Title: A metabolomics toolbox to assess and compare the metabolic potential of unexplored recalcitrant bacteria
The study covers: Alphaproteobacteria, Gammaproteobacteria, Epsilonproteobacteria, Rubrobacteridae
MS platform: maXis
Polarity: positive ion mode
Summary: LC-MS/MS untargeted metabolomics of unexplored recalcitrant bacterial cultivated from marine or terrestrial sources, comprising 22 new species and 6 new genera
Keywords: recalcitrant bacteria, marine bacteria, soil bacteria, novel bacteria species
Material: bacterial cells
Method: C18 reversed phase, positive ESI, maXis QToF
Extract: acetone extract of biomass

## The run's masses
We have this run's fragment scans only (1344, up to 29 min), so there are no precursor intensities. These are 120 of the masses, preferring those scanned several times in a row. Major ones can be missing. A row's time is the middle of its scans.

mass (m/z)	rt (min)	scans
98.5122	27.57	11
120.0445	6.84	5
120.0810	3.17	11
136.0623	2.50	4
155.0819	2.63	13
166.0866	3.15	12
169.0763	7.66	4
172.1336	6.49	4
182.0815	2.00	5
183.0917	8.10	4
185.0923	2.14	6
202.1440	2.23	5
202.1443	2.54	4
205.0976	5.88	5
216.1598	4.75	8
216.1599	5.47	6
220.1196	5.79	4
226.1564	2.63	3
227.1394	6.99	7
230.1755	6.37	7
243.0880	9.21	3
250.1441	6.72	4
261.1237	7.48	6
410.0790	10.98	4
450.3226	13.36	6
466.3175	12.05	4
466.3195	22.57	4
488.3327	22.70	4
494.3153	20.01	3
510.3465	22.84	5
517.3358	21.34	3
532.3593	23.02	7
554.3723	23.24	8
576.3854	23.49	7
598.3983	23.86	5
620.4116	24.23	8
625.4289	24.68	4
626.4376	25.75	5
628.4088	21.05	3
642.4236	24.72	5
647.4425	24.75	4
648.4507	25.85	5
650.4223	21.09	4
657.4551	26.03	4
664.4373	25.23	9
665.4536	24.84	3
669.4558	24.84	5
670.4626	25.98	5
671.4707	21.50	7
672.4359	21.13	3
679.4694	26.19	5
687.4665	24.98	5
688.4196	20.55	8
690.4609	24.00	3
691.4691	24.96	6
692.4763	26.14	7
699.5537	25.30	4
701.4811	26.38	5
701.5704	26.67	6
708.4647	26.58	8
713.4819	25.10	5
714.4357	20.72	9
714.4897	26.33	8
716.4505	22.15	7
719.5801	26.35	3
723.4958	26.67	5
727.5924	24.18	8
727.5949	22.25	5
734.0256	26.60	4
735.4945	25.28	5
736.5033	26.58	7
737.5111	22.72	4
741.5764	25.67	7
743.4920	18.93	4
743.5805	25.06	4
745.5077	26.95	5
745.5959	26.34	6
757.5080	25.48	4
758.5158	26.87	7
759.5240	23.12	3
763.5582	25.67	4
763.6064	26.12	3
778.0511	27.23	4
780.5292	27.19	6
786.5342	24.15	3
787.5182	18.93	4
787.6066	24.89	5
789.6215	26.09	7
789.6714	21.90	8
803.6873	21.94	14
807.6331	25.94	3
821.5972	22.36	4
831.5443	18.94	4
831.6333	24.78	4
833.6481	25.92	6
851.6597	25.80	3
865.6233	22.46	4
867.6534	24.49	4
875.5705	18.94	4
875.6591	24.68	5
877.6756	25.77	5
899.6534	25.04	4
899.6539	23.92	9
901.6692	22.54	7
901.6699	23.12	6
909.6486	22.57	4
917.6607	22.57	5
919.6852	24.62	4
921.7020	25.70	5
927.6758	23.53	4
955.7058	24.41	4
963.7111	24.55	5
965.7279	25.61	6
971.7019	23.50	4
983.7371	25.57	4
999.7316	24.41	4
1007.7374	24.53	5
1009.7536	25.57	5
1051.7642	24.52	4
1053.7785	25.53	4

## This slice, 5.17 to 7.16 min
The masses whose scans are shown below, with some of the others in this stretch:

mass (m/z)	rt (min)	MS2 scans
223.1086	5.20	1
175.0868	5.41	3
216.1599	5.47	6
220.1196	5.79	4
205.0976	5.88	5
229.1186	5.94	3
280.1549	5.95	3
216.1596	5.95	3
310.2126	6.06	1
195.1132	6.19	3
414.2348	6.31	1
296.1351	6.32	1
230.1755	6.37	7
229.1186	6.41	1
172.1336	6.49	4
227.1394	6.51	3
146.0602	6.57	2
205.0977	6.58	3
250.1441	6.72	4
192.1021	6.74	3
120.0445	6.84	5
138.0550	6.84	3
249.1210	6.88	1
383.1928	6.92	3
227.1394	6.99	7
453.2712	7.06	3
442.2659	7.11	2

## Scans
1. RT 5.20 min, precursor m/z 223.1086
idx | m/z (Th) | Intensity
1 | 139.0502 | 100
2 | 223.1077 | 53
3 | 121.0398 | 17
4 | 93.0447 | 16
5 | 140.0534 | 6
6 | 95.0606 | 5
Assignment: C11H15N2O3+; most likely C11H14N2O3 as [M+H]+. No structure assigned. (p = 0.99).
Assigned peaks:
  m/z 93.0447 C5H5N2+ (C6H10O3 lost)
  m/z 95.0606 C5H7N2+ (C6H8O3 lost)
  m/z 121.0398 C6H5N2O+ (C5H10O2 lost)
  m/z 139.0502 C6H7N2O2+ (C5H8O lost)
  m/z 223.1077 C11H15N2O3+ (precursor)

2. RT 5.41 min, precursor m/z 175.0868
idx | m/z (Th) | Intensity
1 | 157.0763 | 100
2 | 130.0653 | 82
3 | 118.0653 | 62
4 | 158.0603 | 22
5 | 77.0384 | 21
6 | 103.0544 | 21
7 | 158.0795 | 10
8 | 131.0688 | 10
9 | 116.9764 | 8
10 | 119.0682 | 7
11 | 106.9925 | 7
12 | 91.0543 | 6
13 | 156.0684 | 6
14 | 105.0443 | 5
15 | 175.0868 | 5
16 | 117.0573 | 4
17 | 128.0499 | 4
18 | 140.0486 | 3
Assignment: C10H11N2O+; most likely C10H10N2O as [M+H]+. No structure assigned. (p = 0.72).
Assigned peaks:
  m/z 77.0384 C6H5+ (C4H6N2O lost)
  m/z 91.0543 C7H7+ (C3H4N2O lost)
  m/z 103.0544 C8H7+ (C2H4N2O lost)
  m/z 105.0443 C6H5N2+ (C4H6O lost)
  m/z 118.0653 C8H8N+ (C2H3NO lost)
  m/z 128.0499 C9H6N+ (CH5NO lost)
  m/z 130.0653 C9H8N+ (CH3NO lost)
  m/z 157.0763 C10H9N2+ (H2O lost)
  m/z 158.0603 C10H8NO+ (NH3 lost)
  m/z 175.0868 C10H11N2O+ (precursor)
Chance of each structure for C10H10N2O [M+H]+:
  0.18 2-amino-1-(1H-indol-3-yl)ethanone, NCC(=O)c1c[nH]c2ccccc12
  0.82 other

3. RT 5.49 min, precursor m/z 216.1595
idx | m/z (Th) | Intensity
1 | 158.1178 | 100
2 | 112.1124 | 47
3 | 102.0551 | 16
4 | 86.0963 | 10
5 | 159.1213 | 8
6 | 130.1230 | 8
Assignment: C11H22NO3+; most likely C11H21NO3 as [M+H]+. No structure assigned. (p = 0.99). Likely class: Carboxylic acids and derivatives.
Assigned peaks:
  m/z 86.0963 C5H12N+ (C6H10O3 lost)
  m/z 102.0551 C4H8NO2+ (C7H14O lost)
  m/z 112.1124 C7H14N+ (C4H8O3 lost)
  m/z 130.1230 C7H16NO+ (C4H6O2 lost)
  m/z 158.1178 C8H16NO2+ (C3H6O lost)
Chance of each structure for C11H21NO3 [M+H]+:
  0.38 CCC(C)C(NC(C)CC(C)=O)C(=O)O
  0.03 CC(=O)CC(C)NC(CC(C)C)C(=O)O
  0.59 other

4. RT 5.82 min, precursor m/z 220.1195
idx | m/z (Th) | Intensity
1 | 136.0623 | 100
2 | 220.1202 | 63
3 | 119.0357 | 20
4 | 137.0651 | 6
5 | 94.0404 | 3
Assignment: The ion is C10H14N5O+. (p = 1.00). Likely class: Imidazopyrimidines.
Assigned peaks:
  m/z 119.0357 C5H3N4+ (C5H11NO lost)
  m/z 136.0623 C5H6N5+ (C5H8O lost)
  m/z 220.1202 C10H14N5O+ (precursor)

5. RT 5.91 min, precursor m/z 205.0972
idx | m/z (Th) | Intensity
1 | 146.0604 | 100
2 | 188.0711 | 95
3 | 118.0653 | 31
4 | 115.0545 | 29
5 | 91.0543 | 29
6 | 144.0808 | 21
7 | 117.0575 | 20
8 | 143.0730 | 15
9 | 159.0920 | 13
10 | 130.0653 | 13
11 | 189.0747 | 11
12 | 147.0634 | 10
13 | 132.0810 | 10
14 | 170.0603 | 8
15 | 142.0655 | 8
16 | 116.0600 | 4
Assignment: C11H12N2O2, seen as [M+H]+. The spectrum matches Tryptophan, NC(Cc1c[nH]c2ccccc12)C(=O)O (MSI level 2). Class: Organoheterocyclic compounds / Indoles and derivatives.
Assigned peaks:
  m/z 91.0543 C7H7+ (C4H6N2O2 lost)
  m/z 115.0545 C9H7+ (C2H6N2O2 lost)
  m/z 117.0575 C8H7N+•
  m/z 118.0653 C8H8N+ (C3H5NO2 lost)
  m/z 130.0653 C9H8N+ indolylmethyl (quinolinium)
  m/z 132.0810 C9H10N+ (C2H3NO2 lost)
  m/z 142.0655 C10H8N+ (CH5NO2 lost)
  m/z 143.0730 C10H9N+•
  m/z 144.0808 C10H10N+ (CH3NO2 lost)
  m/z 146.0604 C9H8NO+ (C2H5NO lost)
  m/z 159.0920 C10H11N2+ tryptophan immonium
  m/z 170.0603 C11H8NO+ (H2O + NH3 lost)
  m/z 188.0711 C11H10NO2+ (NH3 lost)

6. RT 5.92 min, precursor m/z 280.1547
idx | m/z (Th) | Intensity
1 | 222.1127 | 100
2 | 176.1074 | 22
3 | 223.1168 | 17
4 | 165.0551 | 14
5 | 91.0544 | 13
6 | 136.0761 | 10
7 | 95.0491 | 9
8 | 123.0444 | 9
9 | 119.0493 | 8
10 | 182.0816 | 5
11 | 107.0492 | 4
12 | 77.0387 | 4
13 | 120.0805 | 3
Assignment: The ion is C15H22NO4+. (p = 0.98). Likely class: Carboxylic acids and derivatives.
Assigned peaks:
  m/z 91.0544 C7H7+ (C8H15NO4 lost)
  m/z 95.0491 C6H7O+ (C9H15NO3 lost)
  m/z 107.0492 C7H7O+ (C8H15NO3 lost)
  m/z 119.0493 C8H7O+ (C7H15NO3 lost)
  m/z 123.0444 C7H7O2+ (C8H15NO2 lost)
  m/z 136.0761 C8H10NO+ (C7H12O3 lost)
  m/z 165.0551 C9H9O3+ (C6H13NO lost)
  m/z 176.1074 C11H14NO+ (C4H8O3 lost)
  m/z 182.0816 C9H12NO3+ (C6H10O lost)
  m/z 222.1127 C12H16NO3+ (C3H6O lost)

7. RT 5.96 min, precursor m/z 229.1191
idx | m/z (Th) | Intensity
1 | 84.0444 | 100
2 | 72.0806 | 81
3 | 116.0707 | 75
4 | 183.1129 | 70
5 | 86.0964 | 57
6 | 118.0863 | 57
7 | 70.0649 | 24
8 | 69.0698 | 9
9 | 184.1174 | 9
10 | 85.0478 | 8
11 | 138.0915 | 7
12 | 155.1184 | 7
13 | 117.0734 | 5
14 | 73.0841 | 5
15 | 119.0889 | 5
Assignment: C10H17N2O4+; most likely C10H16N2O4 as [M+H]+. No structure assigned. (p = 0.89). Likely class: Carboxylic acids and derivatives.
Assigned peaks:
  m/z 69.0698 C5H9+ (C5H8N2O4 lost)
  m/z 70.0649 C4H8N+ (C6H9NO4 lost)
  m/z 72.0806 C4H10N+ (C6H7NO4 lost)
  m/z 84.0444 C4H6NO+ (C6H11NO3 lost)
  m/z 86.0964 C5H12N+ (C5H5NO4 lost)
  m/z 116.0707 C5H10NO2+ (C5H7NO2 lost)
  m/z 118.0863 C5H12NO2+ (C5H5NO2 lost)
  m/z 138.0915 C8H12NO+ (C2H5NO3 lost)
  m/z 155.1184 C8H15N2O+ (C2H2O3 lost)
  m/z 183.1129 C9H15N2O2+ (CH2O2 lost)
Chance of each structure for C10H16N2O4 [M+H]+:
  0.24 Pyroglutamylvaline, CC(C)C(NC(=O)C1CCC(=O)N1)C(=O)O
  0.03 Hydroxyprolyl-Proline, O=C(O)C1CCCN1C(=O)C1CC(O)CN1
  0.03 CC(C)C(N)C(=O)N1C(=O)CCC1C(=O)O
  0.70 other

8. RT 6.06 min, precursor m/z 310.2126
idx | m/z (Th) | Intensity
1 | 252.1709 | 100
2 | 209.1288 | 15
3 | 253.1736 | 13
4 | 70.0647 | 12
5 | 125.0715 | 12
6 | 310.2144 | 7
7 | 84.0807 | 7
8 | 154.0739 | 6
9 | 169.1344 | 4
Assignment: C16H28N3O3+ fits the precursor's mass; [M+H]+ of C16H27N3O3. Structure not assigned.
Assigned peaks:
  m/z 70.0647 C4H8N+
  m/z 84.0807 C5H10N+
  m/z 125.0715 C6H9N2O+ (C10H19NO2 lost)
  m/z 169.1344 C9H17N2O+ (C7H11NO2 lost)
  m/z 209.1288 C11H17N2O2+ (C5H11NO lost)
  m/z 252.1709 C13H22N3O2+ (C3H6O lost)
  m/z 310.2144 C16H28N3O3+ (precursor)

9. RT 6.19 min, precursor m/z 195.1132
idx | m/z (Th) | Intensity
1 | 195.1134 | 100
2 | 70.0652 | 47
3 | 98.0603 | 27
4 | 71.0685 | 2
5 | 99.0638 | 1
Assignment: The ion is C10H15N2O2+. (p = 1.00).
Assigned peaks:
  m/z 70.0652 C4H8N+ (C6H7NO2 lost)
  m/z 98.0603 C5H8NO+ (C5H7NO lost)
  m/z 195.1134 C10H15N2O2+ (precursor)

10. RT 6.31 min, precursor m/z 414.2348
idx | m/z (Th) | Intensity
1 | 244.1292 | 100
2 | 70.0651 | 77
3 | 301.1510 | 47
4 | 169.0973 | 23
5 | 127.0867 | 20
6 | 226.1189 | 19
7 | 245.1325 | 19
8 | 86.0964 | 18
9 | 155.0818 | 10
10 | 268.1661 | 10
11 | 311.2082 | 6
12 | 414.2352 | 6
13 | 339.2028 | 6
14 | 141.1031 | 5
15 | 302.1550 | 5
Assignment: C18H32N5O6+; most likely C18H31N5O6 as [M+H]+. No structure assigned. (p = 0.99). Likely class: Polypeptides.
Assigned peaks:
  m/z 70.0651 C4H8N+
  m/z 86.0964 C5H12N+
  m/z 127.0867 C6H11N2O+
  m/z 141.1031 C7H13N2O+
  m/z 155.0818 C7H11N2O2+
  m/z 169.0973 C8H13N2O2+
  m/z 226.1189 C10H16N3O3+ (C8H16N2O3 lost)
  m/z 244.1292 C10H18N3O4+ (C8H14N2O2 lost)
  m/z 268.1661 C13H22N3O3+ (C5H10N2O3 lost)
  m/z 301.1510 C12H21N4O5+ (C6H11NO lost)
  m/z 311.2082 C15H27N4O3+ (C3H5NO3 lost)
  m/z 339.2028 C16H27N4O4+ (C2H5NO2 lost)
  m/z 414.2352 C18H32N5O6+ (precursor)
Chance of each structure for C18H31N5O6 [M+H]+:
  0.22 CCC(C)C(N)C(=O)NCC(=O)N1CCCC1C(=O)NC(C)C(=O)NCC(=O)O (in silico)
  0.78 other

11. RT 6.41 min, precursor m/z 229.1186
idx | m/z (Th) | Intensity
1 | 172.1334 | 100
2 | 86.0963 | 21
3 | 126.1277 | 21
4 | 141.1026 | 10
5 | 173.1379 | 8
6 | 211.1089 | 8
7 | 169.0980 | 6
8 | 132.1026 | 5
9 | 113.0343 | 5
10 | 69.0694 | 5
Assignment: Tentative composition C10H17N2O4+. The call may need more than this one scan. Some main peaks are unassigned, so the spectrum may be mixed.

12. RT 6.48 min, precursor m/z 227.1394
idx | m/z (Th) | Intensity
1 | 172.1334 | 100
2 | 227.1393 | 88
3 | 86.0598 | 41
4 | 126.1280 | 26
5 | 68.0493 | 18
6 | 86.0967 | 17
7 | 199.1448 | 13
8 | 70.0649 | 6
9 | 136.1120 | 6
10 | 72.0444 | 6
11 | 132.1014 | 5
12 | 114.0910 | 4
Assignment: Tentatively cyclo(L-Leu-L-4-Hyp), CC(C)CC1NC(=O)C2CC(O)CN2C1=O or a related isomer (C11H18N2O3, [M+H]+). (p = 0.59). Likely class: Carboxylic acids and derivatives.
Assigned peaks:
  m/z 68.0493 C4H6N+ (C7H13NO3 lost)
  m/z 70.0649 C4H8N+ (C7H11NO3 lost)
  m/z 72.0444 C3H6NO+ (C8H13NO2 lost)
  m/z 86.0598 C4H8NO+ (C7H11NO2 lost)
  m/z 86.0967 C5H12N+ (C6H7NO3 lost)
  m/z 114.0910 C6H12NO+ (C5H7NO2 lost)
  m/z 126.1280 C8H16N+ (C3H3NO3 lost)
  m/z 132.1014 C6H14NO2+ (C5H5NO lost)
  m/z 136.1120 C9H14N+ (C2H5NO3 lost)
  m/z 172.1334 C9H18NO2+ (C2HNO lost)
  m/z 199.1448 C10H19N2O2+ (CO lost)
  m/z 227.1393 C11H19N2O3+ (precursor)
Chance of each structure for C11H18N2O3 [M+H]+:
  0.20 cyclo(L-Leu-L-4-Hyp), CC(C)CC1NC(=O)C2CC(O)CN2C1=O
  0.10 CC(C)CC1NC(=O)C2C(O)CCN2C1=O
  0.04 CC(C)CC1N=C(O)C2CCC(O)N2C1=O
  0.03 CCC(C)C1NC(=O)C2CCC(O)N2C1=O
  0.63 other

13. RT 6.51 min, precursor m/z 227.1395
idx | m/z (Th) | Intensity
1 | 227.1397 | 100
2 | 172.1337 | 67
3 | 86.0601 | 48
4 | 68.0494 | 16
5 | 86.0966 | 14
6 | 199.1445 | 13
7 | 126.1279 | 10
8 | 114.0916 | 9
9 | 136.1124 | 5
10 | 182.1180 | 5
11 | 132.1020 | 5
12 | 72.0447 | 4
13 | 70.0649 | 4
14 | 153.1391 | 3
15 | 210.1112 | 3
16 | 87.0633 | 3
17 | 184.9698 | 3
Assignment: Tentatively cyclo(L-Leu-L-4-Hyp), CC(C)CC1NC(=O)C2CC(O)CN2C1=O or a related isomer (C11H18N2O3, [M+H]+). (p = 0.59). Likely class: Carboxylic acids and derivatives.
Assigned peaks:
  m/z 68.0494 C4H6N+ (C7H13NO3 lost)
  m/z 70.0649 C4H8N+ (C7H11NO3 lost)
  m/z 72.0447 C3H6NO+ (C8H13NO2 lost)
  m/z 86.0601 C4H8NO+ (C7H11NO2 lost)
  m/z 86.0966 C5H12N+ (C6H7NO3 lost)
  m/z 114.0916 C6H12NO+ (C5H7NO2 lost)
  m/z 126.1279 C8H16N+ (C3H3NO3 lost)
  m/z 132.1020 C6H14NO2+ (C5H5NO lost)
  m/z 136.1124 C9H14N+ (C2H5NO3 lost)
  m/z 153.1391 C9H17N2+ (C2H2O3 lost)
  m/z 172.1337 C9H18NO2+ (C2HNO lost)
  m/z 182.1180 C10H16NO2+ (CH3NO lost)
  m/z 199.1445 C10H19N2O2+ (CO lost)
  m/z 227.1397 C11H19N2O3+ (precursor)
Chance of each structure for C11H18N2O3 [M+H]+:
  0.20 cyclo(L-Leu-L-4-Hyp), CC(C)CC1NC(=O)C2CC(O)CN2C1=O
  0.10 CC(C)CC1NC(=O)C2C(O)CCN2C1=O
  0.04 CC(C)CC1N=C(O)C2CCC(O)N2C1=O
  0.03 CCC(C)C1NC(=O)C2CCC(O)N2C1=O
  0.63 other

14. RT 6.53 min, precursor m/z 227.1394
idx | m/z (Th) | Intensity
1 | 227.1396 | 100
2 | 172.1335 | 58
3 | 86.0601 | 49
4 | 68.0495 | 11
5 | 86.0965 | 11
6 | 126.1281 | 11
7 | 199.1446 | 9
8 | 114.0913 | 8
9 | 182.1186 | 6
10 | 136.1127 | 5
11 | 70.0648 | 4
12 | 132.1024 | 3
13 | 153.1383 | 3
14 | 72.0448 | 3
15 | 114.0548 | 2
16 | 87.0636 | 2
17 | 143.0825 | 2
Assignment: Tentatively cyclo(L-Leu-L-4-Hyp), CC(C)CC1NC(=O)C2CC(O)CN2C1=O or a related isomer (C11H18N2O3, [M+H]+). (p = 0.59). Likely class: Carboxylic acids and derivatives.
Assigned peaks:
  m/z 68.0495 C4H6N+ (C7H13NO3 lost)
  m/z 70.0648 C4H8N+ (C7H11NO3 lost)
  m/z 72.0448 C3H6NO+ (C8H13NO2 lost)
  m/z 86.0601 C4H8NO+ (C7H11NO2 lost)
  m/z 86.0965 C5H12N+ (C6H7NO3 lost)
  m/z 114.0913 C6H12NO+ (C5H7NO2 lost)
  m/z 126.1281 C8H16N+ (C3H3NO3 lost)
  m/z 132.1024 C6H14NO2+ (C5H5NO lost)
  m/z 136.1127 C9H14N+ (C2H5NO3 lost)
  m/z 153.1383 C9H17N2+ (C2H2O3 lost)
  m/z 172.1335 C9H18NO2+ (C2HNO lost)
  m/z 182.1186 C10H16NO2+ (CH3NO lost)
  m/z 199.1446 C10H19N2O2+ (CO lost)
  m/z 227.1396 C11H19N2O3+ (precursor)
Chance of each structure for C11H18N2O3 [M+H]+:
  0.20 cyclo(L-Leu-L-4-Hyp), CC(C)CC1NC(=O)C2CC(O)CN2C1=O
  0.10 CC(C)CC1NC(=O)C2C(O)CCN2C1=O
  0.04 CC(C)CC1N=C(O)C2CCC(O)N2C1=O
  0.03 CCC(C)C1NC(=O)C2CCC(O)N2C1=O
  0.63 other

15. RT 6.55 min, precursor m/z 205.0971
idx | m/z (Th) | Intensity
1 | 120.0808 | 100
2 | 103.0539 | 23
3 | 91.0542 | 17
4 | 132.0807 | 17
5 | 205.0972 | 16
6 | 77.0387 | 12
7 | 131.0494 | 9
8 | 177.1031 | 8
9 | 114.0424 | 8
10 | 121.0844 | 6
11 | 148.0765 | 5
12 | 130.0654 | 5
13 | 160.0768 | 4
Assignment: Tentatively O=C1CNC(=O)C(Cc2ccccc2)N1 or a related isomer (C11H12N2O2, [M+H]+). (p = 0.57). Likely class: Carboxylic acids and derivatives.
Assigned peaks:
  m/z 77.0387 C6H5+ (C5H8N2O2 lost)
  m/z 91.0542 C7H7+ (C4H6N2O2 lost)
  m/z 103.0539 C8H7+ (C3H6N2O2 lost)
  m/z 120.0808 C8H10N+ (C3H3NO2 lost)
  m/z 130.0654 C9H8N+ (C2H5NO2 lost)
  m/z 131.0494 C9H7O+ (C2H6N2O lost)
  m/z 132.0807 C9H10N+ (C2H3NO2 lost)
  m/z 148.0765 C9H10NO+ (C2H3NO lost)
  m/z 160.0768 C10H10NO+ (CH3NO lost)
  m/z 177.1031 C10H13N2O+ (CO lost)
  m/z 205.0972 C11H13N2O2+ (precursor)

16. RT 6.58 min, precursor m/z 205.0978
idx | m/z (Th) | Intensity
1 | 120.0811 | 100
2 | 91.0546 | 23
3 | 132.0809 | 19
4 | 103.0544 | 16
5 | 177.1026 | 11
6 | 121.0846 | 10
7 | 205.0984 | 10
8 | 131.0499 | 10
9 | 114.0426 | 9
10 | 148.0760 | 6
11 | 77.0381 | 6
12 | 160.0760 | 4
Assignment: Tentatively O=C1CNC(=O)C(Cc2ccccc2)N1 or a related isomer (C11H12N2O2, [M+H]+). (p = 0.57). Likely class: Carboxylic acids and derivatives.
Assigned peaks:
  m/z 77.0381 C6H5+ (C5H8N2O2 lost)
  m/z 91.0546 C7H7+ (C4H6N2O2 lost)
  m/z 103.0544 C8H7+ (C3H6N2O2 lost)
  m/z 120.0811 C8H10N+ (C3H3NO2 lost)
  m/z 131.0499 C9H7O+ (C2H6N2O lost)
  m/z 132.0809 C9H10N+ (C2H3NO2 lost)
  m/z 148.0760 C9H10NO+ (C2H3NO lost)
  m/z 160.0760 C10H10NO+ (CH3NO lost)
  m/z 177.1026 C10H13N2O+ (CO lost)
  m/z 205.0984 C11H13N2O2+ (precursor)

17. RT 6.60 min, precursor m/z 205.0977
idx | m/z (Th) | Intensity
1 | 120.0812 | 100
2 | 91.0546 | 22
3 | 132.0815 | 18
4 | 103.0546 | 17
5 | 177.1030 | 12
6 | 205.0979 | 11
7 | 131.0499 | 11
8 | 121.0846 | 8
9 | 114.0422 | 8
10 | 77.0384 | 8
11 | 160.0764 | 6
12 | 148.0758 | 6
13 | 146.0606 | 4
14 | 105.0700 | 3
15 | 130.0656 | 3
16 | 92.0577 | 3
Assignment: Tentatively O=C1CNC(=O)C(Cc2ccccc2)N1 or a related isomer (C11H12N2O2, [M+H]+). (p = 0.57). Likely class: Carboxylic acids and derivatives.
Assigned peaks:
  m/z 77.0384 C6H5+ (C5H8N2O2 lost)
  m/z 91.0546 C7H7+ (C4H6N2O2 lost)
  m/z 103.0546 C8H7+ (C3H6N2O2 lost)
  m/z 120.0812 C8H10N+ (C3H3NO2 lost)
  m/z 131.0499 C9H7O+ (C2H6N2O lost)
  m/z 132.0815 C9H10N+ (C2H3NO2 lost)
  m/z 148.0758 C9H10NO+ (C2H3NO lost)
  m/z 160.0764 C10H10NO+ (CH3NO lost)
  m/z 177.1030 C10H13N2O+ (CO lost)
  m/z 205.0979 C11H13N2O2+ (precursor)

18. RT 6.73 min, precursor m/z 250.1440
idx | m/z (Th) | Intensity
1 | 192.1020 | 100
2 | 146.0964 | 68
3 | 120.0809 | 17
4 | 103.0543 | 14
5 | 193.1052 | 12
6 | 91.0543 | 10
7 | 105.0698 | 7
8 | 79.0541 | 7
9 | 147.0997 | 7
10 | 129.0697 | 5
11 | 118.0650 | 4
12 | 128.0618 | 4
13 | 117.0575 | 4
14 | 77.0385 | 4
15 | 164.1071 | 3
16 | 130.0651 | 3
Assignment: The ion is C14H20NO3+. (p = 1.00). Likely class: Carboxylic acids and derivatives.
Assigned peaks:
  m/z 79.0541 C6H7+ (C8H13NO3 lost)
  m/z 91.0543 C7H7+ (C7H13NO3 lost)
  m/z 103.0543 C8H7+ (C6H13NO3 lost)
  m/z 105.0698 C8H9+ (C6H11NO3 lost)
  m/z 118.0650 C8H8N+ (C6H12O3 lost)
  m/z 120.0809 C8H10N+ (C6H10O3 lost)
  m/z 129.0697 C10H9+ (C4H11NO3 lost)
  m/z 146.0964 C10H12N+ (C4H8O3 lost)
  m/z 192.1020 C11H14NO2+ (C3H6O lost)

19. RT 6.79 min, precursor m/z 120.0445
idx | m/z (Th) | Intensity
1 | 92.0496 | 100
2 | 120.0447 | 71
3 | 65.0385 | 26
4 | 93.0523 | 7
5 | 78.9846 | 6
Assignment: Likely 2-Aminobenzoic acid, Nc1ccccc1C(=O)O (C7H7NO2, [M+H-H2O]+). (p = 0.85).
Assigned peaks:
  m/z 65.0385 C5H5+ (C2HNO lost)
  m/z 92.0496 C6H6N+ (CO lost)
  m/z 120.0447 C7H6NO+ (precursor)
Chance of each structure for C7H7NO2 [M+H-H2O]+:
  0.85 2-Aminobenzoic acid, Nc1ccccc1C(=O)O
  0.15 other

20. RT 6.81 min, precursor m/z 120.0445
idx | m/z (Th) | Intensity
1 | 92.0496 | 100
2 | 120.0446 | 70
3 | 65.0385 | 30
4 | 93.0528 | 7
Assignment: Likely 2-Aminobenzoic acid, Nc1ccccc1C(=O)O (C7H7NO2, [M+H-H2O]+). (p = 0.85).
Assigned peaks:
  m/z 65.0385 C5H5+ (C2HNO lost)
  m/z 92.0496 C6H6N+ (CO lost)
  m/z 120.0446 C7H6NO+ (precursor)
Chance of each structure for C7H7NO2 [M+H-H2O]+:
  0.85 2-Aminobenzoic acid, Nc1ccccc1C(=O)O
  0.15 other

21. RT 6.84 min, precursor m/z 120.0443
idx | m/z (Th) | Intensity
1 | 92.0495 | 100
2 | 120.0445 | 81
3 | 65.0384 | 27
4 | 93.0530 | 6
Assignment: Likely 2-Aminobenzoic acid, Nc1ccccc1C(=O)O (C7H7NO2, [M+H-H2O]+). (p = 0.85).
Assigned peaks:
  m/z 65.0384 C5H5+ (C2HNO lost)
  m/z 92.0495 C6H6N+ (CO lost)
  m/z 120.0445 C7H6NO+ (precursor)
Chance of each structure for C7H7NO2 [M+H-H2O]+:
  0.85 2-Aminobenzoic acid, Nc1ccccc1C(=O)O
  0.15 other

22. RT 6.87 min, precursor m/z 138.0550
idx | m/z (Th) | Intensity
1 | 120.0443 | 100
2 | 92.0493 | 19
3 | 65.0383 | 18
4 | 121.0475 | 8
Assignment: Comes out with scan 19, and the two masses fit one molecule, C7H7NO2, as [M+H-H2O]+ there and [M+H]+ here. C7H7NO2, seen as [M+H]+. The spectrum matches 2-Aminobenzoic acid, Nc1ccccc1C(=O)O (MSI level 2). (Benzene and substituted derivatives).
Assigned peaks:
  m/z 65.0383 C5H5+ (C2H3NO2 lost)
  m/z 92.0493 C6H6N+ (CH2O2 lost)
  m/z 120.0443 C7H6NO+ (H2O lost)

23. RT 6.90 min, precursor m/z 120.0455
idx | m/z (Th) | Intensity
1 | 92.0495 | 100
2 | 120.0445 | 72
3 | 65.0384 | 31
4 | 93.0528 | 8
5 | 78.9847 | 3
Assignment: Neutral losses: CO to 92.0495. By mass alone: 92.0495 C6H6N+, 65.0384 C5H5+. Formula: undetermined. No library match.

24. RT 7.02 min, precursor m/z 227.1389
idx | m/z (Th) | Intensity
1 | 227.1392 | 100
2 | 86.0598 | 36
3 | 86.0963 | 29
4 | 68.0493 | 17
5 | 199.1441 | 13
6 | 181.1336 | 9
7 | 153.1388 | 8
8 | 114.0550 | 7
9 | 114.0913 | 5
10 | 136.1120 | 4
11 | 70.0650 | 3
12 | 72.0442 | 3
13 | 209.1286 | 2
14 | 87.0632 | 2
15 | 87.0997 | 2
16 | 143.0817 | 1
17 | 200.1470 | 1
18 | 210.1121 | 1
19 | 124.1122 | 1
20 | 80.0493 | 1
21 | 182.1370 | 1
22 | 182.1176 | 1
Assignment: Putatively cyclo(L-Leu-L-4-Hyp) (C11H18N2O3, [M+H]+): O=C1C(CC(C)C)NC(=O)C2CC(O)CN12 Stereochemistry is not determined. Compound class: Organic acids and derivatives / Carboxylic acids and derivatives.
Assigned peaks:
  m/z 68.0493 C4H6N+ (C7H13NO3 lost)
  m/z 72.0442 C3H6NO+ (C8H13NO2 lost)
  m/z 80.0493 C5H6N+ (C6H13NO3 lost)
  m/z 86.0598 C4H8NO+ (C7H11NO2 lost)
  m/z 86.0963 C5H12N+ (C6H7NO3 lost)
  m/z 114.0550 C5H8NO2+ (C6H11NO lost)
  m/z 114.0913 C6H12NO+ (C5H7NO2 lost)
  m/z 124.1122 C8H14N+ (C3H5NO3 lost)
  m/z 136.1120 C9H14N+ (C2H5NO3 lost)
  m/z 143.0817 C6H11N2O2+ (C5H8O lost)
  m/z 153.1388 C9H17N2+ (C2H2O3 lost)
  m/z 181.1336 C10H17N2O+ (CH2O2 lost)
  m/z 182.1176 C10H16NO2+ (CH3NO lost)
  m/z 199.1441 C10H19N2O2+ (CO lost)
  m/z 210.1121 C11H16NO3+ (NH3 lost)
  m/z 227.1392 C11H19N2O3+ (precursor)

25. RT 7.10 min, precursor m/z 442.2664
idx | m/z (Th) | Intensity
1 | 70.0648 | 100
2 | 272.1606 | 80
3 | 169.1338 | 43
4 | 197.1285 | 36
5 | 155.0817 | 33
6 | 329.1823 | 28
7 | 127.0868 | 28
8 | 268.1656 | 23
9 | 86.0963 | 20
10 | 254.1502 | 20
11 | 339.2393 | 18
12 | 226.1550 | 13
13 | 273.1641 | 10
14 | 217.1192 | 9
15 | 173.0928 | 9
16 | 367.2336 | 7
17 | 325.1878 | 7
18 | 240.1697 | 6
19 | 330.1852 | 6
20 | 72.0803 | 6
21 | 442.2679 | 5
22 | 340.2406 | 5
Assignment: Tentatively CCC(C)C(N)C(=O)N1CCCC1C(=O)NCC(=O)NC(C(=O)NCC(=O)O)C(C)C or a related isomer (C20H35N5O6, [M+H]+). (p = 0.51). Likely class: Polypeptides.
Assigned peaks:
  m/z 70.0648 C4H8N+
  m/z 72.0803 C4H10N+
  m/z 86.0963 C5H12N+
  m/z 127.0868 C6H11N2O+
  m/z 155.0817 C7H11N2O2+
  m/z 169.1338 C9H17N2O+
  m/z 173.0928 C7H13N2O3+
  m/z 197.1285 C10H17N2O2+
  m/z 217.1192 C9H17N2O4+
  m/z 226.1550 C11H20N3O2+
  m/z 240.1697 C12H22N3O2+
  m/z 254.1502 C12H20N3O3+ (C8H16N2O3 lost)
  m/z 268.1656 C13H22N3O3+ (C7H14N2O3 lost)
  m/z 272.1606 C12H22N3O4+ (C8H14N2O2 lost)
  m/z 325.1878 C15H25N4O4+ (C5H11NO2 lost)
  m/z 329.1823 C14H25N4O5+ (C6H11NO lost)
  m/z 339.2393 C17H31N4O3+ (C3H5NO3 lost)
  m/z 367.2336 C18H31N4O4+ (C2H5NO2 lost)
  m/z 442.2679 C20H36N5O6+ (precursor)

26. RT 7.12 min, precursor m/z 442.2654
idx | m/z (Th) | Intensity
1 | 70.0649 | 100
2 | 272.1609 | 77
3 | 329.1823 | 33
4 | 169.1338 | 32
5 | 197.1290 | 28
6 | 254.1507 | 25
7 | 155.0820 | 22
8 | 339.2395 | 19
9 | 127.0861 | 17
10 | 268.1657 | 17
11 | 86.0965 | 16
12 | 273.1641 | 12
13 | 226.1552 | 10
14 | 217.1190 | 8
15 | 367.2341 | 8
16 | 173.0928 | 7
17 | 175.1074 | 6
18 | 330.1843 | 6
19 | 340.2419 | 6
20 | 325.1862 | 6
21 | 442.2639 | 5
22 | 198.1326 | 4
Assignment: Tentatively CCC(C)C(N)C(=O)N1CCCC1C(=O)NCC(=O)NC(C(=O)NCC(=O)O)C(C)C or a related isomer (C20H35N5O6, [M+H]+). (p = 0.51). Likely class: Polypeptides.
Assigned peaks:
  m/z 70.0649 C4H8N+
  m/z 86.0965 C5H12N+
  m/z 127.0861 C6H11N2O+
  m/z 155.0820 C7H11N2O2+
  m/z 169.1338 C9H17N2O+
  m/z 173.0928 C7H13N2O3+
  m/z 175.1074 C7H15N2O3+
  m/z 197.1290 C10H17N2O2+
  m/z 217.1190 C9H17N2O4+
  m/z 226.1552 C11H20N3O2+
  m/z 254.1507 C12H20N3O3+ (C8H16N2O3 lost)
  m/z 268.1657 C13H22N3O3+ (C7H14N2O3 lost)
  m/z 272.1609 C12H22N3O4+ (C8H14N2O2 lost)
  m/z 325.1862 C15H25N4O4+ (C5H11NO2 lost)
  m/z 329.1823 C14H25N4O5+ (C6H11NO lost)
  m/z 339.2395 C17H31N4O3+ (C3H5NO3 lost)
  m/z 367.2341 C18H31N4O4+ (C2H5NO2 lost)
  m/z 442.2639 C20H36N5O6+ (precursor)

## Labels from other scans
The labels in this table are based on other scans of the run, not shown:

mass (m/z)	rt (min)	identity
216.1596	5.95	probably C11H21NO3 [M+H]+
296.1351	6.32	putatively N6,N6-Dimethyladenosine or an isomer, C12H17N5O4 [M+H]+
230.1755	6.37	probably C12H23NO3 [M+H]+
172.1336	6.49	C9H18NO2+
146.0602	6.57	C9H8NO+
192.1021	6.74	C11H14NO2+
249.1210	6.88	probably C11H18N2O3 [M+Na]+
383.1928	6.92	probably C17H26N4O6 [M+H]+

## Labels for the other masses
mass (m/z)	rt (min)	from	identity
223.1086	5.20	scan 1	probably C11H14N2O3 [M+H]+
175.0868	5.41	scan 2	probably C10H10N2O [M+H]+
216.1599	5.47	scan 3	probably C11H21NO3 [M+H]+
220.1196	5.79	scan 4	C10H14N5O+
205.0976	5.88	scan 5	putatively Tryptophan, C11H12N2O2 [M+H]+
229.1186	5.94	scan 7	probably C10H16N2O4 [M+H]+
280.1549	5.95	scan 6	C15H22NO4+
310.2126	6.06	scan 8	probably C16H27N3O3 [M+H]+
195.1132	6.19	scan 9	C10H15N2O2+
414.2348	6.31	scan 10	probably C18H31N5O6 [M+H]+
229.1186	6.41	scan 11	tentatively C10H17N2O4+ (the spectrum may be mixed)
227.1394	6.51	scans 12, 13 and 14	tentatively cyclo(L-Leu-L-4-Hyp) or an isomer, C11H18N2O3 [M+H]+
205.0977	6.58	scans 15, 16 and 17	tentatively O=C1CNC(=O)C(Cc2ccccc2)N1 or an isomer, C11H12N2O2 [M+H]+
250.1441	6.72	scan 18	C14H20NO3+
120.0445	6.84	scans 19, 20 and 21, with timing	probably [M+H-H2O]+ of the molecule that gives 138.0550 (putatively 2-Aminobenzoic acid)
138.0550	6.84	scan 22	putatively 2-Aminobenzoic acid, C7H7NO2 [M+H]+
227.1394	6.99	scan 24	putatively cyclo(L-Leu-L-4-Hyp) or an isomer, C11H18N2O3 [M+H]+
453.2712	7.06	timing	probably [2M+H]+ of the molecule that gives 227.1394 (putatively cyclo(L-Leu-L-4-Hyp) or an isomer)
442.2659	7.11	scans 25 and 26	tentatively CCC(C)C(N)C(=O)N1CCCC1C(=O)NCC(=O)NC(C(=O)NCC(=O)O)C(C)C or an isomer, C20H35N5O6 [M+H]+

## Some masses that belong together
- At 6.84 min, 2 masses probably come from one molecule, putatively 2-Aminobenzoic acid (C7H7NO2): 138.0550 [M+H]+ and 120.0445 [M+H-H2O]+.
- At 6.99 min, 2 masses probably come from one molecule, putatively cyclo(L-Leu-L-4-Hyp) or an isomer (C11H18N2O3): 227.1394 [M+H]+ and 453.2712 [2M+H]+.